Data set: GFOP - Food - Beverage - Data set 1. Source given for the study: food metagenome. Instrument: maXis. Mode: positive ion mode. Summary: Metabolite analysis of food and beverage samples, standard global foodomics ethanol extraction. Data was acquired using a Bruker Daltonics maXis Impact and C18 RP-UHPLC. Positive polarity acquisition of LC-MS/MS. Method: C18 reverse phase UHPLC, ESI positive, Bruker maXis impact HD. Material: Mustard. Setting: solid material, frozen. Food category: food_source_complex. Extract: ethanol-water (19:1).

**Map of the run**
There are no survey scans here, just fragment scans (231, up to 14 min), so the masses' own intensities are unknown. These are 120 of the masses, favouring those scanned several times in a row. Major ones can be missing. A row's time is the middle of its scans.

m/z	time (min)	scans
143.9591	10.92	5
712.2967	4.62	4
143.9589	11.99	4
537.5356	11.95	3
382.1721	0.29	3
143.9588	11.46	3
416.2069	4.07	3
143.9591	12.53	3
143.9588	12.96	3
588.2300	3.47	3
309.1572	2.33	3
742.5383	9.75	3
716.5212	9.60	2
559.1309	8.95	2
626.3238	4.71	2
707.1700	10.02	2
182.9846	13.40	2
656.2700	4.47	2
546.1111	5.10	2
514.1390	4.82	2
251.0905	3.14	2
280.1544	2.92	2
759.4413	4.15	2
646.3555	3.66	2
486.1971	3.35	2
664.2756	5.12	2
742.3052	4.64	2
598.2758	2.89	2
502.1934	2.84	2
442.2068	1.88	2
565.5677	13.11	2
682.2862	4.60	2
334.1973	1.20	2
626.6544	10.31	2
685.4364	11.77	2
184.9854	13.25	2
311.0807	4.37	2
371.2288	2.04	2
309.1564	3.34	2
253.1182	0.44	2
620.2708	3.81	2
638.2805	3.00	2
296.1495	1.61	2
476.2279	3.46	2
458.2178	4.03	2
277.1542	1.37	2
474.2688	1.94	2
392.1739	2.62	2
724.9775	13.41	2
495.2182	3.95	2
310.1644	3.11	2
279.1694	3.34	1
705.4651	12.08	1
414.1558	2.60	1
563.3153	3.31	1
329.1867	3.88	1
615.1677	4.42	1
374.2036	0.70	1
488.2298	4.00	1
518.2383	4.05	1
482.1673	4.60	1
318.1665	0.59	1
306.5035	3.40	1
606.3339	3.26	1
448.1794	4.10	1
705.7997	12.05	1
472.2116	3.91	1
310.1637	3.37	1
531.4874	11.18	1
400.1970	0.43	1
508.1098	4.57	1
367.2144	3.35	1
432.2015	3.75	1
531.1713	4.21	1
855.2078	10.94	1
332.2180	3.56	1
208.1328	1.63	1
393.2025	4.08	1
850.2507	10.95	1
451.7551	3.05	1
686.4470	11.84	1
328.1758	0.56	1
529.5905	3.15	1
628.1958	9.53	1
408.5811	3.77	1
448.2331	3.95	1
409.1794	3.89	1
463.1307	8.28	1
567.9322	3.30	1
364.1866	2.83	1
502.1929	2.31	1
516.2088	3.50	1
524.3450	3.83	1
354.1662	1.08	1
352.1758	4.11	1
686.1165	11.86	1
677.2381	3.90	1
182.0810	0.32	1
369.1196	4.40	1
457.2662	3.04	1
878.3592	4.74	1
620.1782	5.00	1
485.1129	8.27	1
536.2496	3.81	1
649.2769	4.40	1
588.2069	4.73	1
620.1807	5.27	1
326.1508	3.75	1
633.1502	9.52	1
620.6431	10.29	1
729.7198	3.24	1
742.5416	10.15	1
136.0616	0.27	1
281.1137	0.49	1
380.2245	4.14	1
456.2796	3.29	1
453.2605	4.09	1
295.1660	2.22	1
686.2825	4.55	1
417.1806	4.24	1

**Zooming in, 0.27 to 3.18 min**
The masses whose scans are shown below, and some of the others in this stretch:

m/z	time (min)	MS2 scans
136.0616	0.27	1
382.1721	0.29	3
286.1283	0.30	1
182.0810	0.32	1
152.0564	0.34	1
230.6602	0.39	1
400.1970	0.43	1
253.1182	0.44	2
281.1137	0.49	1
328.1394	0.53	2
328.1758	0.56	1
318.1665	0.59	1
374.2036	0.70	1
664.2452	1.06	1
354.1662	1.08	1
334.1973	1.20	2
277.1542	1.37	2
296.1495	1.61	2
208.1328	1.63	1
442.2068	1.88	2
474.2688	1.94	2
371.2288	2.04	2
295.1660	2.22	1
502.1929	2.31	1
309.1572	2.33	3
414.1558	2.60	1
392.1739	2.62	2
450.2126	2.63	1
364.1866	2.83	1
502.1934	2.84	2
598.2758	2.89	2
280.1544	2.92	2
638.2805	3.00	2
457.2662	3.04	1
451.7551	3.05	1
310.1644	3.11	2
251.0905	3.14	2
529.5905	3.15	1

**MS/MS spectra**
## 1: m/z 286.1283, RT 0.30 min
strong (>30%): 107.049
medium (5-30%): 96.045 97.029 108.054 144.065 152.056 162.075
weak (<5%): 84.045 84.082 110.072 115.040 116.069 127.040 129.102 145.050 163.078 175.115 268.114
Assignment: Ion C13H20NO6+, likely [M+H]+ of C13H19NO6; structure open. Confidence 0.98.
Peak formulas, by exact mass:
  m/z 96.045 C5H6NO+
  m/z 97.029 C5H5O2+
  m/z 107.049 C7H7O+
  m/z 144.065 C6H10NO3+
  m/z 152.056 C4H10NO5+
  m/z 162.075 C6H12NO4+

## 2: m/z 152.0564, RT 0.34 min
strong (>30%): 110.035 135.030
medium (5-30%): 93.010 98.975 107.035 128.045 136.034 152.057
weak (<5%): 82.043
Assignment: Composition C5H6N5O+; not identified further. Confidence 1.00.
Peak formulas, by exact mass:
  m/z 107.035 C4H3N4+
  m/z 110.035 C4H4N3O+
  m/z 135.030 C5H3N4O+
  m/z 152.057 C5H6N5O+ (precursor)

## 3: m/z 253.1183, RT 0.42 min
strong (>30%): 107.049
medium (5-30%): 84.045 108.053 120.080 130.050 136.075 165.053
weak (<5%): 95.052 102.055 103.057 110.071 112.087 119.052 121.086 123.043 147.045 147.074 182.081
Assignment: Ion C12H17N2O4+, likely [M+H]+ of C12H16N2O4; structure open. Confidence 0.95. Likely class: Carboxylic acids and derivatives.
Candidates for C12H16N2O4 [M+H]+, with the chance of each:
  NC(CCC(=O)NCc1ccc(O)cc1)C(=O)O: 0.18
  NC(=O)CCC(NCc1ccc(O)cc1)C(=O)O: 0.08
  not listed: 0.74
Peak formulas, by exact mass:
  m/z 84.045 C4H6NO+
  m/z 107.049 C7H7O+
  m/z 120.080 C8H10N+
  m/z 130.050 C5H8NO3+
  m/z 136.075 C8H10NO+

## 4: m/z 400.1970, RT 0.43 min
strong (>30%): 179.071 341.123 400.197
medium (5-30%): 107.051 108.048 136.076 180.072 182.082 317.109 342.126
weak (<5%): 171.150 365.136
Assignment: Ion C19H30NO8+, likely [M]+ of C19H30NO8; structure open. Confidence 0.84.
Candidates for C19H30NO8 [M]+, with the chance of each:
  C[N+](C)(C)CCOC(=O)Cc1ccc(OC2OC(CO)C(O)C(O)C2O)cc1 (in silico): 0.21
  not listed: 0.79
Peak formulas, by exact mass:
  m/z 136.076 C8H10NO+
  m/z 179.071 C10H11O3+
  m/z 182.082 C9H12NO3+
  m/z 341.123 C16H21O8+
  m/z 400.197 C19H30NO8+ (precursor)

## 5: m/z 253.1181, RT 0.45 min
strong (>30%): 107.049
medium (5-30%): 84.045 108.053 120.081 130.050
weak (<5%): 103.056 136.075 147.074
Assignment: Ion C12H17N2O4+, likely [M+H]+ of C12H16N2O4; structure open. Confidence 0.96. Likely class: Carboxylic acids and derivatives.
Candidates for C12H16N2O4 [M+H]+, with the chance of each:
  NC(CCC(=O)NCc1ccc(O)cc1)C(=O)O: 0.18
  NC(=O)CCC(NCc1ccc(O)cc1)C(=O)O: 0.08
  not listed: 0.74
Peak formulas, by exact mass:
  m/z 84.045 C4H6NO+
  m/z 107.049 C7H7O+
  m/z 120.081 C8H10N+
  m/z 130.050 C5H8NO3+

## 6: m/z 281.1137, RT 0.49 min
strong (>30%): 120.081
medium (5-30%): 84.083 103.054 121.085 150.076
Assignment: [M+H]+ of C13H16N2O5; a weak lead is H-phe-asp-oh, NC(Cc1ccccc1)C(=O)NC(CC(=O)O)C(=O)O or something close to it. Confidence 0.55.
Peak formulas, by exact mass:
  m/z 103.054 C8H7+
  m/z 120.081 C8H10N+
  m/z 150.076 C5H12NO4+

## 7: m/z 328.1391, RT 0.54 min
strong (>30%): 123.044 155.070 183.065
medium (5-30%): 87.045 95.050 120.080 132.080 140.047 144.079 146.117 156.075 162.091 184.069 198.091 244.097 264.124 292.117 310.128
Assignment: Composition C15H22NO7+; not identified further. Confidence 0.98.
Peak formulas, by exact mass:
  m/z 87.045 C4H7O2+
  m/z 123.044 C7H7O2+
  m/z 140.047 C7H8O3+•
  m/z 155.070 C8H11O3+
  m/z 162.091 C10H12NO+
  m/z 183.065 C9H11O4+
  m/z 198.091 C13H12NO+
  m/z 244.097 C14H14NO3+
  m/z 264.124 C14H18NO4+
  m/z 292.117 C15H18NO5+
  m/z 310.128 C15H20NO6+

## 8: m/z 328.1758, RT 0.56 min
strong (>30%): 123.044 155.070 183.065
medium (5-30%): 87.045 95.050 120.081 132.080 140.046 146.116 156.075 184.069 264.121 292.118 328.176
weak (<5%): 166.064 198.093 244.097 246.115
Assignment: Tentative composition C16H26NO6+. Confidence 0.59.
Peak formulas, by exact mass:
  m/z 95.050 C6H7O+
  m/z 120.081 C8H10N+
  m/z 123.044 C7H7O2+
  m/z 132.080 C9H10N+
  m/z 140.046 C7H8O3+•
  m/z 155.070 C8H11O3+
  m/z 183.065 C9H11O4+
  m/z 244.097 C14H14NO3+
  m/z 328.176 C16H26NO6+ (precursor)

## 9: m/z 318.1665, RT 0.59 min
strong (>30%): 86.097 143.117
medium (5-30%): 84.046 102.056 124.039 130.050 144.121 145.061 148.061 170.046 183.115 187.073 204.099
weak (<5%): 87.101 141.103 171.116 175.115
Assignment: Ion C13H24N3O6+, likely [M+H]+ of C13H23N3O6; structure open. Confidence 0.94.
Candidates for C13H23N3O6 [M+H]+, with the chance of each:
  Gly-Ile-Glu, CCC(C)C(NC(=O)CN)C(=O)NC(CCC(=O)O)C(=O)O: 0.44
  not listed: 0.56
Peak formulas, by exact mass:
  m/z 86.097 C5H12N+
  m/z 124.039 C6H6NO2+
  m/z 130.050 C5H8NO3+
  m/z 143.117 C7H15N2O+
  m/z 145.061 C5H9N2O3+
  m/z 148.061 C5H10NO4+
  m/z 170.046 C7H8NO4+

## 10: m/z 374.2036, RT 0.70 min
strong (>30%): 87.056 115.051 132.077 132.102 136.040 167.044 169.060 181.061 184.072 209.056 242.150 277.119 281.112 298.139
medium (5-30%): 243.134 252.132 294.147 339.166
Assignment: Neutral losses: H2O + NH3 to 339.166. Low-mass fragments fit 169.060 C7H9N2O3+, 87.056 C3H7N2O+.

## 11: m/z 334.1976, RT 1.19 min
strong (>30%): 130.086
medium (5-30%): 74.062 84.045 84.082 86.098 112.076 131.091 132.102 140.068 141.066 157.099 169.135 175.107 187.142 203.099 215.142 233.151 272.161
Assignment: Tentative formulas, best first: C14H28N3O6+, score 0.08. Low-mass fragments fit 141.066 C6H9N2O2+, 84.082 C5H10N+, 84.045 C4H6NO+. Possible markers: 84.045 (glutamate or glutamine fragment).

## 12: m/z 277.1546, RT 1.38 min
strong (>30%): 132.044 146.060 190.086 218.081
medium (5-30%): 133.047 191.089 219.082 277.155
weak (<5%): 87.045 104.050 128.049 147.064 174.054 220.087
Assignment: Tentative composition C15H21N2O3+. Confidence 0.81.
Candidates for C15H21N2O3 [M]+, with the chance of each:
  C[N+](C)(C)CCOC(=O)CC1C(=O)Nc2ccccc21 (in silico): 0.13
  not listed: 0.87
Peak formulas, by exact mass:
  m/z 132.044 C8H6NO+
  m/z 146.060 C9H8NO+
  m/z 190.086 C11H12NO2+
  m/z 218.081 C12H12NO3+
  m/z 277.155 C15H21N2O3+ (precursor)

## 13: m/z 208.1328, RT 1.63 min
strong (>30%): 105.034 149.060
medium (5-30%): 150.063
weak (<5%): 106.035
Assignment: [M]+ of C12H18NO2; best candidate, uncertain: Benzoylcholine, C[N+](C)(C)CCOC(=O)c1ccccc1. Confidence 0.67.
Candidates for C12H18NO2 [M]+, with the chance of each:
  Benzoylcholine, C[N+](C)(C)CCOC(=O)c1ccccc1: 0.67
  not listed: 0.33
Peak formulas, by exact mass:
  m/z 105.034 C7H5O+
  m/z 149.060 C9H9O2+

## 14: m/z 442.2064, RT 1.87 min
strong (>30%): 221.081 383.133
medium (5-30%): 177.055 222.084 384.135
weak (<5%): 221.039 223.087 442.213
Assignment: Ion C21H32NO9+, likely [M]+ of C21H32NO9; structure open. Confidence 0.92.
Candidates for C21H32NO9 [M]+, with the chance of each:
  COc1cc(C=CC(=O)OCC[N+](C)(C)C)ccc1OC1OC(CO)C(O)C(O)C1O (in silico): 0.19
  not listed: 0.81
Peak formulas, by exact mass:
  m/z 177.055 C10H9O3+
  m/z 221.081 C12H13O4+
  m/z 383.133 C18H23O9+

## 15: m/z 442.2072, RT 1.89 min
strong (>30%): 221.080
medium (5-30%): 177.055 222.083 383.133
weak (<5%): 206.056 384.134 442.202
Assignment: Ion C21H32NO9+, likely [M]+ of C21H32NO9; structure open. Confidence 0.92.
Candidates for C21H32NO9 [M]+, with the chance of each:
  COc1cc(C=CC(=O)OCC[N+](C)(C)C)ccc1OC1OC(CO)C(O)C(O)C1O (in silico): 0.19
  not listed: 0.81
Peak formulas, by exact mass:
  m/z 177.055 C10H9O3+
  m/z 221.080 C12H13O4+
  m/z 383.133 C18H23O9+
  m/z 442.202 C21H32NO9+ (precursor)

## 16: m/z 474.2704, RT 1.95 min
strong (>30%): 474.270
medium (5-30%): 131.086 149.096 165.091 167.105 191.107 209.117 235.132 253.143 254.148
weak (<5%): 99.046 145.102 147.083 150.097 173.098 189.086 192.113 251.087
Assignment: Low-mass fragments fit 145.102 C11H13+, 131.086 C10H11+.

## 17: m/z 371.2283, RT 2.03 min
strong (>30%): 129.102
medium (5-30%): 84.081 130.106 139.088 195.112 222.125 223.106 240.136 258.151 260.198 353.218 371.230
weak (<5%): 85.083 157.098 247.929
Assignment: Composition C17H31N4O5+; not identified further. Confidence 1.00.
Candidates, with the chance of each:
  Glu-Lys-Leu, CC(C)CC(NC(=O)C(CCCCN)NC(=O)C(N)CCC(=O)O)C(=O)O as [M+H-H2O]+: 0.06
  CC(C)CC(NC(=O)C(CCCCN)NC(=O)C1CCC(=O)N1)C(=O)O as [M+H]+ (in silico): 0.04
  Glu-Lys-Ile, CCC(C)C(NC(=O)C(CCCCN)NC(=O)C(N)CCC(=O)O)C(=O)O as [M+H-H2O]+: 0.04
  not listed: 0.86
Peak formulas, by exact mass:
  m/z 84.081 C5H10N+
  m/z 129.102 C6H13N2O+
  m/z 139.088 C7H11N2O+
  m/z 195.112 C10H15N2O2+
  m/z 353.218 C17H29N4O4+
  m/z 371.230 C17H31N4O5+ (precursor)

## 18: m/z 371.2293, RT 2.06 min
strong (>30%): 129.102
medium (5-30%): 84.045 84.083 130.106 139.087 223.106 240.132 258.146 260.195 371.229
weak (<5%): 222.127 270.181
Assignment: Composition C17H31N4O5+; not identified further. Confidence 1.00.
Candidates, with the chance of each:
  Glu-Lys-Leu, CC(C)CC(NC(=O)C(CCCCN)NC(=O)C(N)CCC(=O)O)C(=O)O as [M+H-H2O]+: 0.06
  CC(C)CC(NC(=O)C(CCCCN)NC(=O)C1CCC(=O)N1)C(=O)O as [M+H]+ (in silico): 0.04
  Glu-Lys-Ile, CCC(C)C(NC(=O)C(CCCCN)NC(=O)C(N)CCC(=O)O)C(=O)O as [M+H-H2O]+: 0.04
  not listed: 0.86
Peak formulas, by exact mass:
  m/z 84.045 C4H6NO+
  m/z 129.102 C6H13N2O+
  m/z 139.087 C7H11N2O+
  m/z 222.127 C16H16N+
  m/z 371.229 C17H31N4O5+ (precursor)

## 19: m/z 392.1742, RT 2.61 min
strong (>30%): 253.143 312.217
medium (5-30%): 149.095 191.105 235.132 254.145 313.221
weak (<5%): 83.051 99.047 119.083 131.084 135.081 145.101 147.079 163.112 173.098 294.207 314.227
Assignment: Tentative formulas, best first: C17H30NO7S+, score 0.27. Neutral losses: SO3 to 312.217.

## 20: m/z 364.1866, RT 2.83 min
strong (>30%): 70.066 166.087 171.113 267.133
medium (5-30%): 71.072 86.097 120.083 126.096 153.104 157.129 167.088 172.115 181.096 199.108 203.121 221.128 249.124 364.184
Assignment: [M+H]+ of C18H25N3O5; a weak lead is Pro-Thr-Phe, CC(O)C(NC(=O)C1CCCN1)C(=O)NC(Cc1ccccc1)C(=O)O or something close to it. Confidence 0.51.
Candidates for C18H25N3O5 [M+H]+, with the chance of each:
  Pro-Thr-Phe, CC(O)C(NC(=O)C1CCCN1)C(=O)NC(Cc1ccccc1)C(=O)O: 0.36
  not listed: 0.64
Peak formulas, by exact mass:
  m/z 86.097 C5H12N+
  m/z 166.087 C9H12NO2+
  m/z 171.113 C8H15N2O2+
  m/z 199.108 C9H15N2O3+
  m/z 221.128 C12H17N2O2+
  m/z 249.124 C13H17N2O3+
  m/z 267.133 C13H19N2O4+
  m/z 364.184 C18H26N3O5+ (precursor)

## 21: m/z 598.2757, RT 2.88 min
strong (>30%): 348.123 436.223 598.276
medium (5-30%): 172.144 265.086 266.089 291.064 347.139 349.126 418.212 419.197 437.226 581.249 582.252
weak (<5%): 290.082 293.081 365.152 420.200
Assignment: Ion C31H40N3O9+, likely [M+H]+ of C31H39N3O9; structure open. Confidence 0.97.
Candidates for C31H39N3O9 [M+H]+, with the chance of each:
  O=C1C=Cc2ccc(OC3OC(CO)C(O)C(O)C3O)c(c2)Oc2ccc(cc2)C=CC(=O)NCCCNCCCCN1: 0.46
  O=C1C=Cc2ccc(cc2)Oc2cc(ccc2OC2OC(CO)C(O)C(O)C2O)C=CC(=O)NCCCNCCCCN1 (in silico): 0.06
  not listed: 0.48
Peak formulas, by exact mass:
  m/z 172.144 C8H18N3O+
  m/z 265.086 C17H13O3+
  m/z 290.082 C18H12NO3+
  m/z 291.064 C18H11O4+
  m/z 293.081 C18H13O4+
  m/z 347.139 C21H19N2O3+
  m/z 348.123 C21H18NO4+
  m/z 365.152 C21H21N2O4+
  m/z 418.212 C25H28N3O3+
  m/z 419.197 C25H27N2O4+
  m/z 436.223 C25H30N3O4+
  m/z 581.249 C31H37N2O9+
  m/z 598.276 C31H40N3O9+ (precursor)

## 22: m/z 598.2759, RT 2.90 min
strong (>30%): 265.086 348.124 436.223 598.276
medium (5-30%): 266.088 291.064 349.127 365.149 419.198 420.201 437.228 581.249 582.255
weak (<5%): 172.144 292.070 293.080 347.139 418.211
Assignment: Ion C31H40N3O9+, likely [M+H]+ of C31H39N3O9; structure open. Confidence 0.97.
Candidates for C31H39N3O9 [M+H]+, with the chance of each:
  O=C1C=Cc2ccc(OC3OC(CO)C(O)C(O)C3O)c(c2)Oc2ccc(cc2)C=CC(=O)NCCCNCCCCN1: 0.46
  O=C1C=Cc2ccc(cc2)Oc2cc(ccc2OC2OC(CO)C(O)C(O)C2O)C=CC(=O)NCCCNCCCCN1 (in silico): 0.06
  not listed: 0.48
Peak formulas, by exact mass:
  m/z 172.144 C8H18N3O+
  m/z 265.086 C17H13O3+
  m/z 291.064 C18H11O4+
  m/z 293.080 C18H13O4+
  m/z 347.139 C21H19N2O3+
  m/z 348.124 C21H18NO4+
  m/z 365.149 C21H21N2O4+
  m/z 418.211 C25H28N3O3+
  m/z 436.223 C25H30N3O4+
  m/z 581.249 C31H37N2O9+
  m/z 598.276 C31H40N3O9+ (precursor)

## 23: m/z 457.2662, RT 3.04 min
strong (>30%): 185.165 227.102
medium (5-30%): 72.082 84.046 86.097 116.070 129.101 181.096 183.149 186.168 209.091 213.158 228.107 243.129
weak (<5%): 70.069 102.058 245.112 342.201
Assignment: Ion C21H37N4O7+, likely [M+H]+ of C21H36N4O7; structure open. Confidence 1.00.
Candidates for C21H36N4O7 [M+H]+, with the chance of each:
  CC(C)CC(NC(=O)C(N)C(C)C)C(=O)NC(CCC(=O)O)C(=O)N1CCCC1C(=O)O (in silico): 0.08
  CCC(C)C(NC(=O)C(N)C(C)C)C(=O)NC(CCC(=O)O)C(=O)N1CCCC1C(=O)O (in silico): 0.05
  not listed: 0.87
Peak formulas, by exact mass:
  m/z 86.097 C5H12N+
  m/z 116.070 C5H10NO2+
  m/z 129.101 C6H13N2O+
  m/z 181.096 C9H13N2O2+
  m/z 183.149 C10H19N2O+
  m/z 185.165 C10H21N2O+
  m/z 209.091 C10H13N2O3+
  m/z 227.102 C10H15N2O4+
  m/z 243.129 C6H19N4O6+
  m/z 245.112 C10H17N2O5+
  m/z 342.201 C16H28N3O5+

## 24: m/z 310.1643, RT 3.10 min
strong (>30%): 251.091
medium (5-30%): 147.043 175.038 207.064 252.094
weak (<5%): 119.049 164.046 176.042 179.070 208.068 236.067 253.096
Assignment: C16H24NO5, seen as [M]+. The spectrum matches Sinapine, COc1cc(C=CC(=O)OCC[N+](C)(C)C)cc(OC)c1O (MSI level 2).
Peak formulas, by exact mass:
  m/z 119.049 C8H7O+
  m/z 147.043 C9H7O2+ coumaroyl acylium
  m/z 179.070 C10H11O3+
  m/z 207.064 C11H11O4+
  m/z 251.091 C13H15O5+

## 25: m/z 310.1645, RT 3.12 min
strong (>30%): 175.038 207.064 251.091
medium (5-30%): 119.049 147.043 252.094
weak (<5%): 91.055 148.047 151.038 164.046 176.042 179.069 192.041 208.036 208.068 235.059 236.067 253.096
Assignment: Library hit: Sinapine; C16H24NO5; [M]+; COc1cc(C=CC(=O)OCC[N+](C)(C)C)cc(OC)c1O.
Peak formulas, by exact mass:
  m/z 119.049 C8H7O+
  m/z 147.043 C9H7O2+ coumaroyl acylium
  m/z 151.038 C8H7O3+
  m/z 179.069 C10H11O3+
  m/z 207.064 C11H11O4+
  m/z 251.091 C13H15O5+

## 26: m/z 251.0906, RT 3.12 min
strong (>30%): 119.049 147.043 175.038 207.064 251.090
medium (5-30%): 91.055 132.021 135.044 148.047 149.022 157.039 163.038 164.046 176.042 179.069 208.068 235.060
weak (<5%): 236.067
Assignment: Level 3: related to the [M+H]+ ion of Sinapic acid, COc1cc(C=CC(=O)O)cc(OC)c1O, with +C2H2 (+26.0157 Da). (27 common, 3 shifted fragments) Formula C13H14O5, [M+H]+. Suggests C2H2 more (two carbons and a double bond). The link is tentative.
Peak formulas, by exact mass:
  m/z 119.049 C8H7O+
  m/z 135.044 C8H7O2+
  m/z 147.043 C9H7O2+
  m/z 163.038 C9H7O3+
  m/z 164.046 C9H8O3+•
  m/z 175.038 C10H7O3+
  m/z 179.069 C10H11O3+
  m/z 207.064 C11H11O4+
  m/z 251.090 C13H15O5+ (precursor)

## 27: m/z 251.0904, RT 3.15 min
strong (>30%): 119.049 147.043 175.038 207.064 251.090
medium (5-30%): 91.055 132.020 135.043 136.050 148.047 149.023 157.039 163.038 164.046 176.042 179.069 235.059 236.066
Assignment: Composition C13H15O5+; not identified further. Confidence 1.00.
Peak formulas, by exact mass:
  m/z 91.055 C7H7+
  m/z 119.049 C8H7O+
  m/z 135.043 C8H7O2+
  m/z 147.043 C9H7O2+
  m/z 149.023 C8H5O3+
  m/z 164.046 C9H8O3+•
  m/z 175.038 C10H7O3+
  m/z 179.069 C10H11O3+
  m/z 207.064 C11H11O4+
  m/z 235.059 C12H11O5+
  m/z 251.090 C13H15O5+ (precursor)

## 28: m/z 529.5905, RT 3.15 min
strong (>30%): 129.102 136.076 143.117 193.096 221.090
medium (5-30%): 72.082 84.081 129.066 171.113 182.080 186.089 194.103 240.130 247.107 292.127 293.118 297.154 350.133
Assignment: Low-mass fragments fit 129.102 C6H13N2O+, 129.066 C5H9N2O2+, 84.081 C5H10N+, 72.082 C4H10N+.

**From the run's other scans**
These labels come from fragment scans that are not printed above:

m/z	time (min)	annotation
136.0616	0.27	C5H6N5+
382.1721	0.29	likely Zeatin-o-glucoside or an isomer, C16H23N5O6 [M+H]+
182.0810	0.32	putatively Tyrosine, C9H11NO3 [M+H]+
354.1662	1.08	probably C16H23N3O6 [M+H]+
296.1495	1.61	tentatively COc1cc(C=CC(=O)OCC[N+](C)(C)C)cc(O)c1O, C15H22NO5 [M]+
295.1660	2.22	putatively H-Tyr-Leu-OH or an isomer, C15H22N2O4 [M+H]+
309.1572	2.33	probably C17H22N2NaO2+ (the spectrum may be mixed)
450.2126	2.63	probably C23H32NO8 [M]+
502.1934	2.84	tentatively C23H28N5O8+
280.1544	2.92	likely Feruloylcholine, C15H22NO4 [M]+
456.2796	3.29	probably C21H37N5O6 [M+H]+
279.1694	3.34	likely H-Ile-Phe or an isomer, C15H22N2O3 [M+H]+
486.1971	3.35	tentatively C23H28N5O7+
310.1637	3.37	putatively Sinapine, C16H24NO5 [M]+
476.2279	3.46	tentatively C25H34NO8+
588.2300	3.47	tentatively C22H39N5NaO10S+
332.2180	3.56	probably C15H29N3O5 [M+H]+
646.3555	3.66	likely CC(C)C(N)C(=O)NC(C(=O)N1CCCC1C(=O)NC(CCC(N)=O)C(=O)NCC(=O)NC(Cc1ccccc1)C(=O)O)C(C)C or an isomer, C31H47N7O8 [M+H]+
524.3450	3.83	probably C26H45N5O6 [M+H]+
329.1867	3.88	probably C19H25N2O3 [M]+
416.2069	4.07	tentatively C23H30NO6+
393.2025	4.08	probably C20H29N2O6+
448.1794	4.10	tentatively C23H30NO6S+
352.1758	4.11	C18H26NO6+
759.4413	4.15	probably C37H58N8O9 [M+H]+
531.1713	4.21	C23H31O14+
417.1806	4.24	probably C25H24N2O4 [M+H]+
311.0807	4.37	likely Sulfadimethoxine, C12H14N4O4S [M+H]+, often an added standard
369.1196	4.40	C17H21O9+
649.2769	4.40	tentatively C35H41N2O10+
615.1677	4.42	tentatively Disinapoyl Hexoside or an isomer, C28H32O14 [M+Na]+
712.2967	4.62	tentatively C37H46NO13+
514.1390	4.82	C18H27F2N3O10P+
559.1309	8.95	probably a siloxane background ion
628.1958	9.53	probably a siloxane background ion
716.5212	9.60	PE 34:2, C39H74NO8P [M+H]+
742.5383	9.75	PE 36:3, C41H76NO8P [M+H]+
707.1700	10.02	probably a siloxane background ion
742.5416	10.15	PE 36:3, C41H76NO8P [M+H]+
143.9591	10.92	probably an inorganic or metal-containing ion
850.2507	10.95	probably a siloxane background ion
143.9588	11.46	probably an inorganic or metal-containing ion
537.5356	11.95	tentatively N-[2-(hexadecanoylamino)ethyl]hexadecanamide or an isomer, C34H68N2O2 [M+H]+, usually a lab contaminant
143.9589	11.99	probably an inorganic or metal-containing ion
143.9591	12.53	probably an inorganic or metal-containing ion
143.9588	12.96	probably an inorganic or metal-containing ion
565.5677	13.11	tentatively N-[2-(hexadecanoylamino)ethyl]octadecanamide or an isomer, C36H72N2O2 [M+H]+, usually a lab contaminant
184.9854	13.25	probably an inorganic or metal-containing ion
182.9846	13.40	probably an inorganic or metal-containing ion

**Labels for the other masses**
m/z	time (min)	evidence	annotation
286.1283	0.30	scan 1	probably C13H19NO6 [M+H]+
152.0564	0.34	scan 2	C5H6N5O+
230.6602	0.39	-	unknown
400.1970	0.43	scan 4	probably C19H30NO8 [M]+
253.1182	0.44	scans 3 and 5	probably C12H16N2O4 [M+H]+
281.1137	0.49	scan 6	tentatively H-phe-asp-oh or an isomer, C13H16N2O5 [M+H]+
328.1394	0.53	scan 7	C15H22NO7+
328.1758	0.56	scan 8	tentatively C16H26NO6+
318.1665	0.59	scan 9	probably C13H23N3O6 [M+H]+
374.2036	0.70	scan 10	unknown
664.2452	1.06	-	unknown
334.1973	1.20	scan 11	unknown
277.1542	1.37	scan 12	tentatively C15H21N2O3+
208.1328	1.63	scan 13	tentatively Benzoylcholine, C12H18NO2 [M]+
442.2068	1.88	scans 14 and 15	probably C21H32NO9 [M]+
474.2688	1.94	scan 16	unknown
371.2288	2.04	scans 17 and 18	C17H31N4O5+
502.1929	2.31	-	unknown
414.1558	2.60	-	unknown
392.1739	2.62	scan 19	unknown
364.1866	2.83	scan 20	tentatively Pro-Thr-Phe or an isomer, C18H25N3O5 [M+H]+
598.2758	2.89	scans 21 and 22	probably C31H39N3O9 [M+H]+
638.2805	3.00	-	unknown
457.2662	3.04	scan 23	probably C21H36N4O7 [M+H]+
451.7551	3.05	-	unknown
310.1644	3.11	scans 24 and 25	putatively Sinapine, C16H24NO5 [M]+
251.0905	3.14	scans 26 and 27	probably C13H14O5 [M+H]+
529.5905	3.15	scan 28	unknown
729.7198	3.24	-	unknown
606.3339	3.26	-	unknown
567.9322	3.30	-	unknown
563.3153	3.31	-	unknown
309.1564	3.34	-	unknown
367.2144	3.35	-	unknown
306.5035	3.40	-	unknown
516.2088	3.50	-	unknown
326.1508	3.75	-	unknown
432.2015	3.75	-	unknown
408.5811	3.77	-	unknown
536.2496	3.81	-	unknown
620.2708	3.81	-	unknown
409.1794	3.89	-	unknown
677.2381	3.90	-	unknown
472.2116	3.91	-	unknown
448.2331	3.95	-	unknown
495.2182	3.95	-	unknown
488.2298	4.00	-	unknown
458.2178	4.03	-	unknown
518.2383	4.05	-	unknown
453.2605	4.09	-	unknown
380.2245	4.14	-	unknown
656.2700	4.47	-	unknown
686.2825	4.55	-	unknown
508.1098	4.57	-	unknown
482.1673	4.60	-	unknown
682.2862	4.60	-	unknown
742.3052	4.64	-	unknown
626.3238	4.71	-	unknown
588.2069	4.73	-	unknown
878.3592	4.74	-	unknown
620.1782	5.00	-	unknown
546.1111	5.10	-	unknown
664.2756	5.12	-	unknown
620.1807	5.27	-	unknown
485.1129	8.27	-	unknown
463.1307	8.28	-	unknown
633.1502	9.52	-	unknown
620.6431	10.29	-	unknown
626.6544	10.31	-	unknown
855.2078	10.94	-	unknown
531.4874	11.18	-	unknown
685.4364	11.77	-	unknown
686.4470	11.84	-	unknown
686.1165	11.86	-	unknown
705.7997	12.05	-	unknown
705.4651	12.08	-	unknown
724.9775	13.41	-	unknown